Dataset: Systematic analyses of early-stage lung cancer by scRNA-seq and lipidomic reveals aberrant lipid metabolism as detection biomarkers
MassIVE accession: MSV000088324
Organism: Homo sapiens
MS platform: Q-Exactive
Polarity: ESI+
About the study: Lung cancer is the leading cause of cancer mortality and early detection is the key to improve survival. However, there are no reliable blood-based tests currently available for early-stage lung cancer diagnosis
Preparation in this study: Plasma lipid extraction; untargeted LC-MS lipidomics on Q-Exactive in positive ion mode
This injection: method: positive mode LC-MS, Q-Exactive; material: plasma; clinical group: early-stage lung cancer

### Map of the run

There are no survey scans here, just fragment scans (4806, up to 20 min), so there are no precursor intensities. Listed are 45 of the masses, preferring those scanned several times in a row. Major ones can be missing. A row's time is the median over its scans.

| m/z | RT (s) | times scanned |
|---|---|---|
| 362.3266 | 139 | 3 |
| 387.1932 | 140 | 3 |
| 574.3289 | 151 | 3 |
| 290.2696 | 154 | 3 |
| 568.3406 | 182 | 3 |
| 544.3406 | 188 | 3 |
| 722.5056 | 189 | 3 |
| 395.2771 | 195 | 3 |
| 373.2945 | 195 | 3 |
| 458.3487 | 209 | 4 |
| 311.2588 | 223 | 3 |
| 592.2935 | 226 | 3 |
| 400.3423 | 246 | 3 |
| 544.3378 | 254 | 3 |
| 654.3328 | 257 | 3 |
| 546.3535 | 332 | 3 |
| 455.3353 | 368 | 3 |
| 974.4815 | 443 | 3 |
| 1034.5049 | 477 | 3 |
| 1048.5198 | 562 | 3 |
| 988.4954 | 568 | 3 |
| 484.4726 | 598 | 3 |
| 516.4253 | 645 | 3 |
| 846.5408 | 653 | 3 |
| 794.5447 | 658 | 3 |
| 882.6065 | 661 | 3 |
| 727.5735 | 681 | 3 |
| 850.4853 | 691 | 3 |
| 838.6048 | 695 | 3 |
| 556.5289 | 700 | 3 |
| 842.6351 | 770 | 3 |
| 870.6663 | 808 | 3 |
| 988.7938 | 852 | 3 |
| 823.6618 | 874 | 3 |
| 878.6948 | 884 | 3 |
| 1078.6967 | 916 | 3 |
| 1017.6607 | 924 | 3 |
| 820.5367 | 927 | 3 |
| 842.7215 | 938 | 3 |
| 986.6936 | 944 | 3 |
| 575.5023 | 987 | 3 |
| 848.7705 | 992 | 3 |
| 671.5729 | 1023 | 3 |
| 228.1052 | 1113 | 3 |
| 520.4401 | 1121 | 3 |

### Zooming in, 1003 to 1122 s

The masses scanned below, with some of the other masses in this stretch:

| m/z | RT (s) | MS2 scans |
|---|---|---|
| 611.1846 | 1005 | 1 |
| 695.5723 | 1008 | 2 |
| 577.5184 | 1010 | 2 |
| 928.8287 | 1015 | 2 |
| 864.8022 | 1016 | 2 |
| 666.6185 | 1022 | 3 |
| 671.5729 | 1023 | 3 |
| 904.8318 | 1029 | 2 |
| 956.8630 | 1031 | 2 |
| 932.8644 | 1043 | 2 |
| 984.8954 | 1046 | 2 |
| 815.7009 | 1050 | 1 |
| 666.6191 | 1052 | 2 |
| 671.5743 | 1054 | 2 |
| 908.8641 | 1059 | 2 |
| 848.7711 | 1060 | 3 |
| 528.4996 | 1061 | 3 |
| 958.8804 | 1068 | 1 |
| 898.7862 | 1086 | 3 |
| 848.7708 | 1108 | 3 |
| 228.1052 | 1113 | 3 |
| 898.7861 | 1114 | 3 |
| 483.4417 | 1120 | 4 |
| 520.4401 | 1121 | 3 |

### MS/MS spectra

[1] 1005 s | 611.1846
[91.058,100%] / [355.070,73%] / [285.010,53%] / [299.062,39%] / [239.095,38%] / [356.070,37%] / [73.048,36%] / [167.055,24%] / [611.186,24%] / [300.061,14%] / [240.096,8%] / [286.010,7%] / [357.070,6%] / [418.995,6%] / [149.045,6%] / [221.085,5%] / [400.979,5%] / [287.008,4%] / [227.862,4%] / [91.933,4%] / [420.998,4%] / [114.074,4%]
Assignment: Reads as siloxane background ion.

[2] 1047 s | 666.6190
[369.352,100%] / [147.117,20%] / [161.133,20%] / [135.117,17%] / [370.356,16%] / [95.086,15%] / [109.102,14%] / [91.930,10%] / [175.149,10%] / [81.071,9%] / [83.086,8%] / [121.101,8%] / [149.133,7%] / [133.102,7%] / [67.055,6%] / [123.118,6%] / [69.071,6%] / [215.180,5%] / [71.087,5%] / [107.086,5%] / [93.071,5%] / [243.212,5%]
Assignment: cholesteryl ester; CE 18:2; C45H76O2; [M+NH4]+.
Peak assignments: m/z 369.352 C27H45+; m/z 243.212 C18H27+; m/z 215.180 C16H23+; m/z 175.149 C13H19+; m/z 161.133 C12H17+; m/z 149.133 C11H17+; m/z 147.117 C11H15+; m/z 135.117 C10H15+; m/z 133.102 C10H13+; m/z 123.118 C9H15+; m/z 121.101 C9H13+; m/z 109.102 C8H13+; m/z 107.086 C8H11+; m/z 95.086 C7H11+; m/z 93.071 C7H9+; m/z 83.086 C6H11+; m/z 81.071 C6H9+; m/z 71.087 C5H11+; m/z 69.071 C5H9+; m/z 67.055 C5H7+

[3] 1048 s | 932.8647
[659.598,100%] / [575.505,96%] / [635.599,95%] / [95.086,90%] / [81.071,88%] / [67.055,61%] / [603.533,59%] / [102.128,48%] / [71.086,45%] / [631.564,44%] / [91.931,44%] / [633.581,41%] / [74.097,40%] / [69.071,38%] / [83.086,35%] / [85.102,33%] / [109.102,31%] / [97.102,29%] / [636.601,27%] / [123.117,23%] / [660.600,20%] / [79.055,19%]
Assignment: Composition C59H114NO6+; not identified further. Class: Glycerolipids.
Peak assignments: m/z 659.598 C43H79O4+; m/z 635.599 C41H79O4+; m/z 633.581 C41H77O4+; m/z 631.564 C41H75O4+; m/z 603.533 C39H71O4+; m/z 575.505 C37H67O4+; m/z 123.117 C9H15+; m/z 109.102 C8H13+; m/z 97.102 C7H13+; m/z 95.086 C7H11+; m/z 85.102 C6H13+; m/z 83.086 C6H11+; m/z 81.071 C6H9+; m/z 79.055 C6H7+; m/z 71.086 C5H11+; m/z 69.071 C5H9+; m/z 67.055 C5H7+

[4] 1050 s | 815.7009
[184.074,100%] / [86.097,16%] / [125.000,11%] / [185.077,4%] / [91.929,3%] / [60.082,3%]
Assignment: [M+H]+ of SM 42:1;O2, C47H95N2O6P (rule-based lipid annotation).
Peak assignments: m/z 184.074 C5H15NO4P+; m/z 125.000 C2H6O4P+; m/z 86.097 C5H12N+

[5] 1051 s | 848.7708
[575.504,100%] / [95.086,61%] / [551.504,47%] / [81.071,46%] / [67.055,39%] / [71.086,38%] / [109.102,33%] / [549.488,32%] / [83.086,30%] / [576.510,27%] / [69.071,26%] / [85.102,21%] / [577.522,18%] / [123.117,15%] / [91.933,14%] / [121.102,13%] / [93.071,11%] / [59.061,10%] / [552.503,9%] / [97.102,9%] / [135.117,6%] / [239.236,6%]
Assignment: [M+NH4]+ of TG 50:2, C53H98O6 (rule-based lipid annotation).
Peak assignments: m/z 577.522 C37H69O4+; m/z 575.504 C37H67O4+; m/z 552.503 C34H66NO4+; m/z 551.504 C35H67O4+; m/z 549.488 C35H65O4+; m/z 239.236 C16H31O+; m/z 135.117 C10H15+; m/z 123.117 C9H15+; m/z 121.102 C9H13+; m/z 109.102 C8H13+; m/z 97.102 C7H13+; m/z 95.086 C7H11+; m/z 93.071 C7H9+; m/z 85.102 C6H13+; m/z 83.086 C6H11+; m/z 81.071 C6H9+; m/z 71.086 C5H11+; m/z 69.071 C5H9+; m/z 67.055 C5H7+

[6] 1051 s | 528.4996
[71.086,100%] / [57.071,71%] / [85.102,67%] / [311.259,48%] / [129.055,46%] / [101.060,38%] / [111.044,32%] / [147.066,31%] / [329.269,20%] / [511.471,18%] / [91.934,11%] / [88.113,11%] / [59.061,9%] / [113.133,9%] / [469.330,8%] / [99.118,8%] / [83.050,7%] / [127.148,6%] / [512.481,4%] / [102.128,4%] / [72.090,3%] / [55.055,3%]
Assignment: Composition C32H66NO4+; not identified further. Class: Fatty Acyls.
Peak assignments: m/z 511.471 C32H63O4+; m/z 329.269 C19H37O4+; m/z 147.066 C6H11O4+; m/z 129.055 C6H9O3+; m/z 127.148 C9H19+; m/z 113.133 C8H17+; m/z 111.044 C6H7O2+; m/z 101.060 C5H9O2+; m/z 99.118 C7H15+; m/z 85.102 C6H13+; m/z 83.050 C5H7O+; m/z 71.086 C5H11+; m/z 57.071 C4H9+

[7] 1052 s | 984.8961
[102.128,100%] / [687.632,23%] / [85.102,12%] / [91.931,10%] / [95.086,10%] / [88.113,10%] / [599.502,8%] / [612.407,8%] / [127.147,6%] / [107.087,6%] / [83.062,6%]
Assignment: Composition C63H118NO6+; not identified further. Class: Glycerolipids.
Peak assignments: m/z 687.632 C45H83O4+; m/z 599.502 C39H67O4+; m/z 107.087 C8H11+; m/z 95.086 C7H11+; m/z 85.102 C6H13+

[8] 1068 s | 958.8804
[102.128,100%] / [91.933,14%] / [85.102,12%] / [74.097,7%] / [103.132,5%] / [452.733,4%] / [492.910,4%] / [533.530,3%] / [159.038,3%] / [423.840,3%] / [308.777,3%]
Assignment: Best ion formula, uncertain: C61H116NO6+. Class: Glycerolipids.
Peak assignments: m/z 85.102 C6H13+

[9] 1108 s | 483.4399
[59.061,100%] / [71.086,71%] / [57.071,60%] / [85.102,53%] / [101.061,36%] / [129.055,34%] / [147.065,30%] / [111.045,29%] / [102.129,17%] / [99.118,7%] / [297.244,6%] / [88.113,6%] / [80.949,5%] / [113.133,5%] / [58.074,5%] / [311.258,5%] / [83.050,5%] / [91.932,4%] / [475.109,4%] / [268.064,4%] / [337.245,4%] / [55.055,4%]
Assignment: C30H59O4+; most likely C30H58O4 as [M+H]+. No structure assigned. Class: Fatty Acyls. A better scan would help confirm this.
Chance of each structure for C30H58O4 [M+H]+: bis(10-methylundecyl) hexanedioate, CC(C)CCCCCCCCCOC(=O)CCCCC(=O)OCCCCCCCCCC(C)C: 0.21; didodecyl hexanedioate, CCCCCCCCCCCCOC(=O)CCCCC(=O)OCCCCCCCCCCCC: 0.08; bis(2-ethyldecyl) hexanedioate, CCCCCCCCC(CC)COC(=O)CCCCC(=O)OCC(CC)CCCCCCCC: 0.04; bis(2-butyloctyl) hexanedioate, CCCCCCC(CCCC)COC(=O)CCCCC(=O)OCC(CCCC)CCCCCC: 0.04; not listed: 0.63
Peak assignments: m/z 311.258 C19H35O3+; m/z 297.244 C18H33O3+; m/z 147.065 C6H11O4+; m/z 129.055 C6H9O3+; m/z 113.133 C8H17+; m/z 111.045 C6H7O2+; m/z 101.061 C5H9O2+; m/z 99.118 C7H15+; m/z 85.102 C6H13+; m/z 83.050 C5H7O+; m/z 71.086 C5H11+; m/z 57.071 C4H9+

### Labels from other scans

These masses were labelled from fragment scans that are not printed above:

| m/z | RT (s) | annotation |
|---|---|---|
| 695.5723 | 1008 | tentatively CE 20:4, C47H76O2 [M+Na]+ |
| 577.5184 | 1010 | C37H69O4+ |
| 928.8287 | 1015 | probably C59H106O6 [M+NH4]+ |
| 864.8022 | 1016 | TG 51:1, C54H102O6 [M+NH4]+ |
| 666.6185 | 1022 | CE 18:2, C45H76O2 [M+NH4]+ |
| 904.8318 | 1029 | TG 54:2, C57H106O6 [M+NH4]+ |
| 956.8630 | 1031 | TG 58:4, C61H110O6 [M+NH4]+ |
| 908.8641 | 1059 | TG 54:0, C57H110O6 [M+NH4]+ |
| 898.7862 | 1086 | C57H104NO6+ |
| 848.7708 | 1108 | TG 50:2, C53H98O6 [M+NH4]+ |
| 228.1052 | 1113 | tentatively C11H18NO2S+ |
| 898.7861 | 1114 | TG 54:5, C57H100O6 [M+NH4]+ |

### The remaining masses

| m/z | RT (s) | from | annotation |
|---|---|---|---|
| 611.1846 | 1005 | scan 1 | probably a siloxane background ion |
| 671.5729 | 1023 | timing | probably [M+Na]+ of the molecule that gives 666.6185 (CE 18:2) |
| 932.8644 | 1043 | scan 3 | C59H114NO6+ |
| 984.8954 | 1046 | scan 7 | C63H118NO6+ |
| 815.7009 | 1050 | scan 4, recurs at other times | SM 42:1;O2, C47H95N2O6P [M+H]+ (perhaps background, or a peak's tail) |
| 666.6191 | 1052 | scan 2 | CE 18:2, C45H76O2 [M+NH4]+ |
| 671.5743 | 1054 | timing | probably [M+Na]+ of the molecule that gives 666.6191 (CE 18:2) |
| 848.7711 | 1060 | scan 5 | TG 50:2, C53H98O6 [M+NH4]+ |
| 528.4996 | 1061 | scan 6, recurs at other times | C32H66NO4+ (perhaps background, or a peak's tail) |
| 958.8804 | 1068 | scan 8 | tentatively C61H116NO6+ |
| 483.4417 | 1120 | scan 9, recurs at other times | probably C30H58O4 [M+H]+ (perhaps background, or a peak's tail) |
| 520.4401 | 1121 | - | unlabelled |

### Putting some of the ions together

- At 1022 s, 2 masses probably come from one molecule, CE 18:2 (C45H76O2): 666.6185 [M+NH4]+ and 671.5729 [M+Na]+.
- At 1052 s, 2 masses probably come from one molecule, CE 18:2 (C45H76O2): 666.6191 [M+NH4]+ and 671.5743 [M+Na]+.